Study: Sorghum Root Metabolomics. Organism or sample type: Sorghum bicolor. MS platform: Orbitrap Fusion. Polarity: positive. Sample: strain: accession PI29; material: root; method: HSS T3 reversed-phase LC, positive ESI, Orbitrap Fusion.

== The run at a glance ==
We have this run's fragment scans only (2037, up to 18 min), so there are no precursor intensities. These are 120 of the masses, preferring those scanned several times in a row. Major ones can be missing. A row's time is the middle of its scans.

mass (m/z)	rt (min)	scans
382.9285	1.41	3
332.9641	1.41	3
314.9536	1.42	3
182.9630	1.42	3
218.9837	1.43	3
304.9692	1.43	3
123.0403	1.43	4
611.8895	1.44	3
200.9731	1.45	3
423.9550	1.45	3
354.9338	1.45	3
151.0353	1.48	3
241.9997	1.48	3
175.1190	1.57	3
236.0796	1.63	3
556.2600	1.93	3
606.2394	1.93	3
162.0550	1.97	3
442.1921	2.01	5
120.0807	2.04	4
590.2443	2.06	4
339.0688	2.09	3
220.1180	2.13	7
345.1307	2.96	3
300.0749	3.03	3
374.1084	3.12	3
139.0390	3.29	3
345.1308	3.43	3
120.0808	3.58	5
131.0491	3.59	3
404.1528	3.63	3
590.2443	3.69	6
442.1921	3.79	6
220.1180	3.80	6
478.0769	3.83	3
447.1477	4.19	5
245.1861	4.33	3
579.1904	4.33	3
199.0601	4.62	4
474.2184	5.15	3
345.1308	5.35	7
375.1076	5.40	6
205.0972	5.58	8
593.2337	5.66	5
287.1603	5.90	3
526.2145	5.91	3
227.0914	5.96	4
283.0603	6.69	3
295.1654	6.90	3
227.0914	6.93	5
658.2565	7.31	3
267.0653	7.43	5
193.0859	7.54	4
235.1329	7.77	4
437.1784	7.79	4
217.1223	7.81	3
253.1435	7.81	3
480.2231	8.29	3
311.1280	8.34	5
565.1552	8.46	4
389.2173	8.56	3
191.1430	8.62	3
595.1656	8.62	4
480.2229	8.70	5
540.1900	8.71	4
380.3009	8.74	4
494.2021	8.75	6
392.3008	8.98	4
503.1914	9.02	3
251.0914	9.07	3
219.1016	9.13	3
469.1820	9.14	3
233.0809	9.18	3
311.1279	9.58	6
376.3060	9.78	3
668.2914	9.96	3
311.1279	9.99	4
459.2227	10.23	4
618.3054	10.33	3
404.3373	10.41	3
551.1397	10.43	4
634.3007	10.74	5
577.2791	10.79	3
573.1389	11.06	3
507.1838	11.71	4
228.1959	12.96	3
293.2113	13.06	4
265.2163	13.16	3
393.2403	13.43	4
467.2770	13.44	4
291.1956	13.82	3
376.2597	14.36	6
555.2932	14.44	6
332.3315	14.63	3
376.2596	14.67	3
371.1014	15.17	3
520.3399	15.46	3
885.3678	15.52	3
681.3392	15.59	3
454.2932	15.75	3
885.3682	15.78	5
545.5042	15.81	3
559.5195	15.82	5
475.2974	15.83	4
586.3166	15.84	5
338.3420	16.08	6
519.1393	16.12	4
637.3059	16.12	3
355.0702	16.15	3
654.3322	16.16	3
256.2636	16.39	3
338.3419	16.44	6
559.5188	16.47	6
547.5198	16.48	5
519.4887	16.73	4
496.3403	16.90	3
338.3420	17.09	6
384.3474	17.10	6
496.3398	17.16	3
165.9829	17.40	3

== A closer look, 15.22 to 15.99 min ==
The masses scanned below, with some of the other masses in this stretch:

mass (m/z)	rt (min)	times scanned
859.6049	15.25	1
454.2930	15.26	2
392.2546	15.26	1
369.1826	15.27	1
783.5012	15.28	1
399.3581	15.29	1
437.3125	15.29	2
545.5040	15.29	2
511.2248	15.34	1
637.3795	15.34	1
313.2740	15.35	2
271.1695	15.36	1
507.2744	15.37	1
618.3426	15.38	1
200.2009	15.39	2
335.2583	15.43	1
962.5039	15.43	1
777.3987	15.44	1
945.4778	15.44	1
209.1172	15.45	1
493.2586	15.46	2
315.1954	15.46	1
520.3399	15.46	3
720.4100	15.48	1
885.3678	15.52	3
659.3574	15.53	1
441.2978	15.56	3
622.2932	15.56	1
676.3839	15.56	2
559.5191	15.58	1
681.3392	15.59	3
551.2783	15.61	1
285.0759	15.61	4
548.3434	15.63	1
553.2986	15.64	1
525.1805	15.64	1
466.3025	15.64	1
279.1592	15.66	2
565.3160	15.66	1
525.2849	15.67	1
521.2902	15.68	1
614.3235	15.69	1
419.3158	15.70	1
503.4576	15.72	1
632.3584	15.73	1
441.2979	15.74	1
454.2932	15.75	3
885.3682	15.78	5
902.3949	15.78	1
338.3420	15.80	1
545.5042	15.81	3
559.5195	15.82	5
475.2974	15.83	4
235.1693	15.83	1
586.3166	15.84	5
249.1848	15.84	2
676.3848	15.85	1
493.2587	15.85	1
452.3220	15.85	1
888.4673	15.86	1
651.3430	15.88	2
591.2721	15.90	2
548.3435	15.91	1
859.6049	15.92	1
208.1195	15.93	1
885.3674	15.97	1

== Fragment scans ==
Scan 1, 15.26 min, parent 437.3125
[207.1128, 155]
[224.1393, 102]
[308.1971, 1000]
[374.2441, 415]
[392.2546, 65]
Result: Formula candidates: C23H41N4O4+, score 0.25. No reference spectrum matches.

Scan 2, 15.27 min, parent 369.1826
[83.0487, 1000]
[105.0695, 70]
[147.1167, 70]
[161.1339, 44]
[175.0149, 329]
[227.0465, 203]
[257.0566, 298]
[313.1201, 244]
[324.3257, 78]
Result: Tentative composition C19H30O5P+. (p = 0.67).
Ranked candidates for C19H29O5P [M+H]+: CC(C)(C)c1ccc(OP2(=O)OCC3(COC3)CO2)c(C(C)(C)C)c1 (in silico) 0.14 | something else 0.86

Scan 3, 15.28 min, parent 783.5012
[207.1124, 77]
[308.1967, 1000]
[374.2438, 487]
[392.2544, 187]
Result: Tentative composition C42H67N6O8+. (p = 0.89) Class: Benzene and substituted derivatives. This ion alone may not settle the call.

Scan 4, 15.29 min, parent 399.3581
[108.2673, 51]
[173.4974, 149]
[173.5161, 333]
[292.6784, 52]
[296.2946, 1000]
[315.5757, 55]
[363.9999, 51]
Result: Tentatively pendecamaine, CCCCCCCCCCCCCCCC(=O)NCCC[N+](C)(C)CC(=O)[O-] or a related isomer (C23H46N2O3, [M+H]+). (p = 0.60)

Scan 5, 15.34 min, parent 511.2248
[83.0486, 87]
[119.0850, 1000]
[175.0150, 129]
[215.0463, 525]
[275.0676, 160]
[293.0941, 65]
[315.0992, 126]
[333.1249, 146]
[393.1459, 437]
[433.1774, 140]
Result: Tentative composition C29H36O6P+. (p = 0.78).
Ranked candidates for C29H35O6P [M+H]+: CC(C)(c1ccccc1)c1ccc(OP2(=O)OCC(CO)(CO)CO2)c(C(C)(C)c2ccccc2)c1 (in silico) 0.10 | something else 0.90

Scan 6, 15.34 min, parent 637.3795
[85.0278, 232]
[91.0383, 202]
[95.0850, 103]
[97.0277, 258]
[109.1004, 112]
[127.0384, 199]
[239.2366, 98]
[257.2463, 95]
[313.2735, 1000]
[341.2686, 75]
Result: Mass differences fit C12H20O10 to 313.2735. The ion is C31H57O13+. (p = 0.99) Class: Glycerolipids.

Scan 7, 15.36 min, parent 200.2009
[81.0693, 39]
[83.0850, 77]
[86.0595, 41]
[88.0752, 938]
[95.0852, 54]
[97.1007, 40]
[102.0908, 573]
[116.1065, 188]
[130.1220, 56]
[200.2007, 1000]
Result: [M+H]+ of C12H25NO; probably Dodecanamide, CCCCCCCCCCCC(N)=O or a near isomer. (p = 0.82) Class: Fatty Acyls.

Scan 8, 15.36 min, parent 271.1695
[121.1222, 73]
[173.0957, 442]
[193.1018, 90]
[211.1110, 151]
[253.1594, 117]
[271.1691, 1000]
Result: Ion C18H23O2+, likely [M+H]+ of C18H22O2; structure open. (p = 0.78).
Ranked candidates for C18H22O2 [M+H]+: Trenbolone, CC12C=CC3=C4CCC(=O)C=C4CCC3C1CCC2O 0.34 | COc1ccc2c(c1)CCC1C2CCC2C(=O)CCC21 0.05 | something else 0.61

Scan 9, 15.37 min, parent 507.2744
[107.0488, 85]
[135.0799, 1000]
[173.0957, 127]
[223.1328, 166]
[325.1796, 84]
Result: Small ions: 135.0799 C9H11O+, 107.0488 C7H7O+. Formula: undetermined. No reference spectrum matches.

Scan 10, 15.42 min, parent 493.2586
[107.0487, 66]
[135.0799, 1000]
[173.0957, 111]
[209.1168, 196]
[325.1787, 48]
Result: The ion is C30H37O6+. (p = 0.99) Class: Benzene and substituted derivatives.

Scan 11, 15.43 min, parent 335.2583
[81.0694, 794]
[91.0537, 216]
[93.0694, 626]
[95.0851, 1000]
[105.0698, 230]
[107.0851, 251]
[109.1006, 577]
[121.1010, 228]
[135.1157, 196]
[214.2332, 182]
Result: The ion is C21H35O3+. (p = 1.00)

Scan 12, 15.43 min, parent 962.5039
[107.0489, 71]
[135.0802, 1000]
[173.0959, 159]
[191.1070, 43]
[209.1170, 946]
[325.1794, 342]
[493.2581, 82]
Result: Tentative composition C57H72NO12+. This ion alone may not settle the call. (p = 0.79)

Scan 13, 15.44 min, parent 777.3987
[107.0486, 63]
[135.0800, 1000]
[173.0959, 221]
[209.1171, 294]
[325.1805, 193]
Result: Small ions: 135.0800 C9H11O+, 107.0486 C7H7O+. Formula: undetermined. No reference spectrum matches.

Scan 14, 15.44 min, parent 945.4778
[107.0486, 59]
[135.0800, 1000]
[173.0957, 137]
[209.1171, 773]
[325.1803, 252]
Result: The ion is C57H69O12+. (p = 0.94) Class: Benzene and substituted derivatives.

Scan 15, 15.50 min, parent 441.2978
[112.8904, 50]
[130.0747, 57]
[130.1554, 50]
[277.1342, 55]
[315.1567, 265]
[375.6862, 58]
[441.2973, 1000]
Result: Tentative composition C26H42NaO4+.

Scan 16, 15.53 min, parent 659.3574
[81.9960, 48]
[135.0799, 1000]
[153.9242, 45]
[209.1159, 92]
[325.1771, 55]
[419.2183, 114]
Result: The ion is C40H51O8+. This ion alone may not settle the call. (p = 0.94)

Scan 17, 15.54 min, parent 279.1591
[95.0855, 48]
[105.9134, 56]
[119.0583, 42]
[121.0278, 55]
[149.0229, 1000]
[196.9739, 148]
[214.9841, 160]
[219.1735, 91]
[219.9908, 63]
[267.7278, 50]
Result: Ion C16H23O4+, likely [M+H]+ of C16H22O4; structure open. (p = 0.95). Class: Benzene and substituted derivatives.
Ranked candidates for C16H22O4 [M+H]+: Dibutyl phthalate, CCCCOC(=O)c1ccccc1C(=O)OCCCC 0.49 | Diisobutyl phthalate, CC(C)COC(=O)c1ccccc1C(=O)OCC(C)C 0.04 | something else 0.47

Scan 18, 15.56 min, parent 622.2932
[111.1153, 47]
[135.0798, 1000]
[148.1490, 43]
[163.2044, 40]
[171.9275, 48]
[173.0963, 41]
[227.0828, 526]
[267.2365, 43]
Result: Ion C36H45ClNO6+, likely [M+NH4]+ of C36H41ClO6; structure open. (p = 0.94). Class: Benzene and substituted derivatives.
Ranked candidates for C36H41ClO6 [M+NH4]+: CC(C)(c1ccc(O)cc1)c1ccc(OCC(O)COc2ccc(C(C)(C)c3ccc(OCC(O)CCl)cc3)cc2)cc1 (in silico) 0.23 | something else 0.77

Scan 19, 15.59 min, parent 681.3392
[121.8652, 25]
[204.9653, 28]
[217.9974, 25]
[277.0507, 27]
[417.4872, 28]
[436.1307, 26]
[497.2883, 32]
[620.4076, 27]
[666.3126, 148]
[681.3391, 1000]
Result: Ion C40H50NaO8+, likely [M+Na]+ of C40H50O8; structure open. (p = 0.89) Class: Benzene and substituted derivatives. This ion alone may not settle the call.

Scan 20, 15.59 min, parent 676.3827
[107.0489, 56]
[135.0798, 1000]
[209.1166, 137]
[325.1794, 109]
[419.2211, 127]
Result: Elutes with scan 19, and together they fit one molecule, C40H50O8, as [M+Na]+ there and [M+NH4]+ here. The ion is then C40H54NO8+.

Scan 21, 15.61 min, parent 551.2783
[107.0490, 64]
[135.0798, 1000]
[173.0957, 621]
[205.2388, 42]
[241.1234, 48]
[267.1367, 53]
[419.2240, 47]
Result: Small ions: 135.0798 C9H11O+, 107.0490 C7H7O+. Formula candidates: C28H43N2O7S+, score 0.14. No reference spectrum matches.

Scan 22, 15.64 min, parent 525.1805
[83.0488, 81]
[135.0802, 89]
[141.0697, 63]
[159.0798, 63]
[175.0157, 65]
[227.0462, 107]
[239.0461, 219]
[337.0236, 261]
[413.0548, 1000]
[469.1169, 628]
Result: Mass differences fit C4H8 to 469.1169. Tentative composition C25H35O8P2+.

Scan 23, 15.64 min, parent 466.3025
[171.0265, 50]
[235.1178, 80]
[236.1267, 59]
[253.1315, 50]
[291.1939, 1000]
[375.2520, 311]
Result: Formula: undetermined. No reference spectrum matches.

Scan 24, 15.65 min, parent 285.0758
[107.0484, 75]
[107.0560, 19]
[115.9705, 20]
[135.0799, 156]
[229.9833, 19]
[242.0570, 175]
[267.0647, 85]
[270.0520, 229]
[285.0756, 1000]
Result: Mass differences fit H2O to 267.0647. Tentatively Acacetin, COc1ccc(-c2cc(=O)c3c(O)cc(O)cc3o2)cc1 or a related isomer (C16H12O5, [M+H]+). (p = 0.50).
Ranked candidates for C16H12O5 [M+H]+: Acacetin, COc1ccc(-c2cc(=O)c3c(O)cc(O)cc3o2)cc1 0.20 | Genkwanin, COc1cc(O)c2c(=O)cc(-c3ccc(O)cc3)oc2c1 0.08 | something else 0.72

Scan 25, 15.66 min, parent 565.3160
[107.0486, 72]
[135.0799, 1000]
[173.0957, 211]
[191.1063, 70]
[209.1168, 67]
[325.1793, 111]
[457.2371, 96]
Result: Ion C34H45O7+, likely [M+H]+ of C34H44O7; structure open. (p = 0.79) Class: Benzene and substituted derivatives.

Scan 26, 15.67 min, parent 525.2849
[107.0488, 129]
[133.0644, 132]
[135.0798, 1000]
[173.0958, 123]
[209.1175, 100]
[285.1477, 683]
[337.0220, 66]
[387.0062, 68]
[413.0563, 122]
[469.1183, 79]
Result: Small ions: 135.0798 C9H11O+, 107.0488 C7H7O+. Formula candidates: C31H41O7+, score 0.70. The first would be C31H40O7 as [M+H]+. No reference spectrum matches.

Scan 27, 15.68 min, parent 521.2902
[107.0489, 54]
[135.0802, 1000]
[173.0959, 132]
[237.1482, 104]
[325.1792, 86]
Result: Tentative composition C32H41O6+. (p = 0.51) Class: Benzene and substituted derivatives.

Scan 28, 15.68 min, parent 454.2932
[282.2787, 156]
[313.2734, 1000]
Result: lysophosphatidylethanolamine; LPE 16:0; C21H44NO7P; [M+H]+.

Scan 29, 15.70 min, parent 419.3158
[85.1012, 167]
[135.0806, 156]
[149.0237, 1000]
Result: Tentatively Diisononyl phthalate, CC(C)CCCCCCOC(=O)c1ccccc1C(=O)OCCCCCCC(C)C or a related isomer (C26H42O4, [M+H]+). (p = 0.68). Class: Benzene and substituted derivatives.
Ranked candidates for C26H42O4 [M+H]+: Diisononyl phthalate, CC(C)CCCCCCOC(=O)c1ccccc1C(=O)OCCCCCCC(C)C 0.30 | Octyl decyl phthalate, CCCCCCCCCCOC(=O)c1ccccc1C(=O)OCCCCCCCC 0.08 | 2-octadecoxycarbonylbenzoic acid, CCCCCCCCCCCCCCCCCCOC(=O)c1ccccc1C(=O)O 0.06 | Dinonyl phthalate, CCCCCCCCCOC(=O)c1ccccc1C(=O)OCCCCCCCCC 0.05 | 1-O-heptyl 2-O-undecyl benzene-1,2-dicarboxylate, CCCCCCCCCCCOC(=O)c1ccccc1C(=O)OCCCCCCC 0.03 | something else 0.48

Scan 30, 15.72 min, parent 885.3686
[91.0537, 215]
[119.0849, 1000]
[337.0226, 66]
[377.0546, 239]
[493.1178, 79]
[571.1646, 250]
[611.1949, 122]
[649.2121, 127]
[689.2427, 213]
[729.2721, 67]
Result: Tentatively CC(C)(c1ccccc1)c1ccc(OP2(=O)OCC3(CO2)COP(=O)(Oc2ccc(C(C)(C)c4ccccc4)cc2C(C)(C)c2ccccc2)OC3)c(C(C)(C)c2ccccc2)c1 (C53H58O8P2, [M+H]+). (p = 0.58).
Ranked candidates for C53H58O8P2 [M+H]+: CC(C)(c1ccccc1)c1ccc(OP2(=O)OCC3(CO2)COP(=O)(Oc2ccc(C(C)(C)c4ccccc4)cc2C(C)(C)c2ccccc2)OC3)c(C(C)(C)c2ccccc2)c1 0.58 | something else 0.42

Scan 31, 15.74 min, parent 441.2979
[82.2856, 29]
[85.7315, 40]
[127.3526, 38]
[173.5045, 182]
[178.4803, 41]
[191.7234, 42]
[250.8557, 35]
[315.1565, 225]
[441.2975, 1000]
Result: Tentative composition C26H42NaO4+. This scan alone may not settle the call.

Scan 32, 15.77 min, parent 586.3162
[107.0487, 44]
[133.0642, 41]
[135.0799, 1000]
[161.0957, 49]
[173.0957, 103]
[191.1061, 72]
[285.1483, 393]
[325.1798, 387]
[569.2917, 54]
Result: Ion C36H44NO6+, likely [M+NH4]+ of C36H40O6; structure open. (p = 0.95). Class: Benzene and substituted derivatives.
Ranked candidates for C36H40O6 [M+NH4]+: CC(C)(c1ccc(O)cc1)c1ccc(OCC(O)COc2ccc(C(C)(C)c3ccc(OCC4CO4)cc3)cc2)cc1 0.39 | CC1(C)c2ccc(cc2)OCC(O)COc2ccc(cc2)C(C)(C)c2ccc(cc2)OCC(O)COc2ccc1cc2 0.32 | something else 0.29

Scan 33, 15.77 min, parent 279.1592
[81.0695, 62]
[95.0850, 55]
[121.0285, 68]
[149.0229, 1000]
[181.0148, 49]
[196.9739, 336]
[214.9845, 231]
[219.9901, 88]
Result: Ion C16H23O4+, likely [M+H]+ of C16H22O4; structure open. (p = 0.95). Class: Benzene and substituted derivatives.
Ranked candidates for C16H22O4 [M+H]+: Dibutyl phthalate, CCCCOC(=O)c1ccccc1C(=O)OCCCC 0.47 | something else 0.53

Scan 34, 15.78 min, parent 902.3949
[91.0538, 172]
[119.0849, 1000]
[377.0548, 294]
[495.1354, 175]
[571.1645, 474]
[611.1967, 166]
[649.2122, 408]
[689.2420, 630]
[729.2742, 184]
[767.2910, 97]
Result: Appears at about the same time as scan 30, and together they fit one molecule, C53H58O8P2, as [M+H]+ there and [M+NH4]+ here. The ion is then C53H62NO8P2+.

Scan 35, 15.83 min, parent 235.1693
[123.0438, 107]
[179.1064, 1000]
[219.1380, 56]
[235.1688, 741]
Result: Mass differences fit C4H8 to 179.1064. [M+H]+ of C15H22O2, probably 3,5-Ditert-butyl-4-hydroxybenzaldehyde, CC(C)(C)c1cc(C=O)cc(C(C)(C)C)c1O. (p = 0.90).
Ranked candidates for C15H22O2 [M+H]+: 3,5-Ditert-butyl-4-hydroxybenzaldehyde, CC(C)(C)c1cc(C=O)cc(C(C)(C)C)c1O 0.90 | 3,5-Di-tert-butylsalicylaldehyde, CC(C)(C)c1cc(C=O)c(O)c(C(C)(C)C)c1 0.05 | something else 0.05

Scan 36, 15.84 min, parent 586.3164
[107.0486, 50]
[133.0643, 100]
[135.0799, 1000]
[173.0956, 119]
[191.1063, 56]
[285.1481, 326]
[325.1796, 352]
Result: Ion C36H44NO6+, likely [M+NH4]+ of C36H40O6; structure open. (p = 0.95). Class: Benzene and substituted derivatives.
Ranked candidates for C36H40O6 [M+NH4]+: CC(C)(c1ccc(O)cc1)c1ccc(OCC(O)COc2ccc(C(C)(C)c3ccc(OCC4CO4)cc3)cc2)cc1 0.39 | CC1(C)c2ccc(cc2)OCC(O)COc2ccc(cc2)C(C)(C)c2ccc(cc2)OCC(O)COc2ccc1cc2 0.32 | something else 0.29

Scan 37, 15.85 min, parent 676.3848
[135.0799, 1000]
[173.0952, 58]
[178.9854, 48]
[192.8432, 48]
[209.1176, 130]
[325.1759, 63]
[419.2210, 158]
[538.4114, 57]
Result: Ion C40H54NO8+, likely [M+NH4]+ of C40H50O8; structure open. (p = 0.95) Class: Benzene and substituted derivatives.

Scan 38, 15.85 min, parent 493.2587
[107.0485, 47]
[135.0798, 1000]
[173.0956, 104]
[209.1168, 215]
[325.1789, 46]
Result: The ion is C30H37O6+. (p = 0.99) Class: Benzene and substituted derivatives.

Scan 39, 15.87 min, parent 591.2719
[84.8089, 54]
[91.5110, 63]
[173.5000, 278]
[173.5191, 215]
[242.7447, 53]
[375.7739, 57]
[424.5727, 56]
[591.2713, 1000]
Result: Elutes with scan 32, and together they fit one molecule, C36H40O6, as [M+NH4]+ there and [M+Na]+ here. The ion is then C36H40NaO6+.

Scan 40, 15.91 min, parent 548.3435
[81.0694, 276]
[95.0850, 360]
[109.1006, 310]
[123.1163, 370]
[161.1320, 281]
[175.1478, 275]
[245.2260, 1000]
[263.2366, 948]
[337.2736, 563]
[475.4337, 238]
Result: Ion C27H50NO10+, likely [M+NH4]+ of C27H46O10; structure open. (p = 0.93) Class: Fatty Acyls.

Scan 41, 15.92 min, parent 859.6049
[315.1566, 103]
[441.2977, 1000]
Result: Tentatively Diisononyl phthalate, CC(C)CCCCCCOC(=O)c1ccccc1C(=O)OCCCCCCC(C)C or a related isomer (C26H42O4, [2M+Na]+). (p = 0.57) Class: Benzene and substituted derivatives. This ion alone may not settle the call.

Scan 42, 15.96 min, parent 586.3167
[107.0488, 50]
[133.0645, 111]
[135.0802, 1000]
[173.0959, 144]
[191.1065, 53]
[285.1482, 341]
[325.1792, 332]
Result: Ion C36H44NO6+, likely [M+NH4]+ of C36H40O6; structure open. (p = 0.95). Class: Benzene and substituted derivatives.
Ranked candidates for C36H40O6 [M+NH4]+: CC(C)(c1ccc(O)cc1)c1ccc(OCC(O)COc2ccc(C(C)(C)c3ccc(OCC4CO4)cc3)cc2)cc1 0.39 | CC1(C)c2ccc(cc2)OCC(O)COc2ccc(cc2)C(C)(C)c2ccc(cc2)OCC(O)COc2ccc1cc2 0.32 | something else 0.29

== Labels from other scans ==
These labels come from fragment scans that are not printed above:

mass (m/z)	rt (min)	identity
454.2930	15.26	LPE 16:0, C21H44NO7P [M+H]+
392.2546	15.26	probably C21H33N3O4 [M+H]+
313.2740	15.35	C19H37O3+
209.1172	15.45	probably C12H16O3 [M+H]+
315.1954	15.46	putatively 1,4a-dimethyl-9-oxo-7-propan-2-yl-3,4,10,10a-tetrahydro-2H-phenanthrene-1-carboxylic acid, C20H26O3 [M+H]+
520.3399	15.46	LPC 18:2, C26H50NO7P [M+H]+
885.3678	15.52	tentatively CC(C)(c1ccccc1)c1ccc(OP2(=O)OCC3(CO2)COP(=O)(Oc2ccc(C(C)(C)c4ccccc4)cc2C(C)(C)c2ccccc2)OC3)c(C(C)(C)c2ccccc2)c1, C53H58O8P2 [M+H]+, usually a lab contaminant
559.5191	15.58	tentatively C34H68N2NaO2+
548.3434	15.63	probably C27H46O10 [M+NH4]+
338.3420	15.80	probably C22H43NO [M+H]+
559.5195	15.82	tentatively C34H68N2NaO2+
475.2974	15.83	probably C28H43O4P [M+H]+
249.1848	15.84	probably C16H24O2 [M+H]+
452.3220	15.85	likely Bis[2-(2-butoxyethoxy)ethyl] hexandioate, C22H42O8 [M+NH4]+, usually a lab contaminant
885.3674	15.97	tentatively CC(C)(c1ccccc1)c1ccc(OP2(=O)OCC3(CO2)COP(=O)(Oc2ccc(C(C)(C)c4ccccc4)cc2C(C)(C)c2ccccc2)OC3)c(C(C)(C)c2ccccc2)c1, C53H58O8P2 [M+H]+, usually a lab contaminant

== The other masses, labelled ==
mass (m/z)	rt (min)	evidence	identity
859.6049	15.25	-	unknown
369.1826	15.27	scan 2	tentatively C19H30O5P+
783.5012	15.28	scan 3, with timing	probably [2M+H]+ of the molecule that gives 392.2546 (C21H33N3O4)
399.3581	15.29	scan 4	tentatively pendecamaine or an isomer, C23H46N2O3 [M+H]+, usually a lab contaminant
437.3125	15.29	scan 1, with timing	probably [M+K]+ of the molecule that gives 399.3581 (tentatively pendecamaine or an isomer), usually a lab contaminant
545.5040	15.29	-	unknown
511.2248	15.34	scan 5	tentatively C29H36O6P+
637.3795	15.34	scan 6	C31H57O13+
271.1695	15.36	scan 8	probably C18H22O2 [M+H]+
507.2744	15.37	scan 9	unknown
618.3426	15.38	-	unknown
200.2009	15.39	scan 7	likely Dodecanamide or an isomer, C12H25NO [M+H]+, usually a lab contaminant
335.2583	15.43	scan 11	C21H35O3+
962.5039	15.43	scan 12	tentatively C57H72NO12+
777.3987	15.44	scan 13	unknown
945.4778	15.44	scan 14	C57H69O12+
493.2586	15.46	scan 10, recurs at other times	C30H37O6+ (perhaps background, or a peak's tail)
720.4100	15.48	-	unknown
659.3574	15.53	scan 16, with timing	probably [M+H]+ of the molecule that gives 676.3839 (C40H50O8)
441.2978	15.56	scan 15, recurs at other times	tentatively C26H42NaO4+ (perhaps background, or a peak's tail)
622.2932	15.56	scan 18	probably C36H41ClO6 [M+NH4]+
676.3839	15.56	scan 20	probably C40H50O8 [M+NH4]+
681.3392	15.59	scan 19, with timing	probably [M+Na]+ of the molecule that gives 676.3839 (C40H50O8)
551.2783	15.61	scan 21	unknown
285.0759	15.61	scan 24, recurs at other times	tentatively Acacetin or an isomer, C16H12O5 [M+H]+ (perhaps background, or a peak's tail)
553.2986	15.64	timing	probably [M+Na]+ of the molecule that gives 548.3434 (C27H46O10)
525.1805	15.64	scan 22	tentatively C25H35O8P2+
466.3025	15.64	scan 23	unknown
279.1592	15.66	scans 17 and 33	probably C16H22O4 [M+H]+
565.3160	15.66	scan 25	probably C34H44O7 [M+H]+
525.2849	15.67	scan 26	unknown
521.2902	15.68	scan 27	tentatively C32H41O6+
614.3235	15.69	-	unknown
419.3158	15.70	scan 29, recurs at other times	tentatively Diisononyl phthalate or an isomer, C26H42O4 [M+H]+, usually a lab contaminant (perhaps background, or a peak's tail)
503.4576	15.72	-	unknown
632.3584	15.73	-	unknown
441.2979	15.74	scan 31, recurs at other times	tentatively C26H42NaO4+ (perhaps background, or a peak's tail)
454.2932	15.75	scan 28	LPE 16:0, C21H44NO7P [M+H]+
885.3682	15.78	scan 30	tentatively CC(C)(c1ccccc1)c1ccc(OP2(=O)OCC3(CO2)COP(=O)(Oc2ccc(C(C)(C)c4ccccc4)cc2C(C)(C)c2ccccc2)OC3)c(C(C)(C)c2ccccc2)c1, C53H58O8P2 [M+H]+, usually a lab contaminant
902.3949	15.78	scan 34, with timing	probably [M+NH4]+ of the molecule that gives 885.3682 (C53H58O8P2), usually a lab contaminant
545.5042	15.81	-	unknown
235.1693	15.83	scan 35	likely 3,5-Ditert-butyl-4-hydroxybenzaldehyde, C15H22O2 [M+H]+, usually a lab contaminant
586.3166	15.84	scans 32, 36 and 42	probably C36H40O6 [M+NH4]+
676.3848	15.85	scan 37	probably C40H50O8 [M+NH4]+
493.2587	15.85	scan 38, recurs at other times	C30H37O6+ (perhaps background, or a peak's tail)
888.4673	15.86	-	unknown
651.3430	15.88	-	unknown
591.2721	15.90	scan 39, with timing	probably [M+Na]+ of the molecule that gives 586.3166 (C36H40O6)
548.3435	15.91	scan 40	probably C27H46O10 [M+NH4]+
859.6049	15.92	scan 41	tentatively Diisononyl phthalate or an isomer, C26H42O4 [2M+Na]+, usually a lab contaminant
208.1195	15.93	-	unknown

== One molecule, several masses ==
- At 15.26 min, 2 masses probably come from one molecule, C21H33N3O4: 392.2546 [M+H]+ and 783.5012 [2M+H]+.
- At 15.29 min, 2 masses probably come from one molecule, tentatively pendecamaine or an isomer (C23H46N2O3), usually a lab contaminant: 399.3581 [M+H]+ and 437.3125 [M+K]+.
- At 15.56 min, 3 masses probably come from one molecule, C40H50O8: 676.3839 [M+NH4]+, 659.3574 [M+H]+ and 681.3392 [M+Na]+.
- At 15.63 min, 2 masses probably come from one molecule, C27H46O10: 548.3434 [M+NH4]+ and 553.2986 [M+Na]+.
- At 15.78 min, 2 masses probably come from one molecule, tentatively CC(C)(c1ccccc1)c1ccc(OP2(=O)OCC3(CO2)COP(=O)(Oc2ccc(C(C)(C)c4ccccc4)cc2C(C)(C)c2ccccc2)OC3)c(C(C)(C)c2ccccc2)c1 (C53H58O8P2), usually a lab contaminant: 885.3682 [M+H]+ and 902.3949 [M+NH4]+.
- At 15.84 min, 2 masses probably come from one molecule, C36H40O6: 586.3166 [M+NH4]+ and 591.2721 [M+Na]+.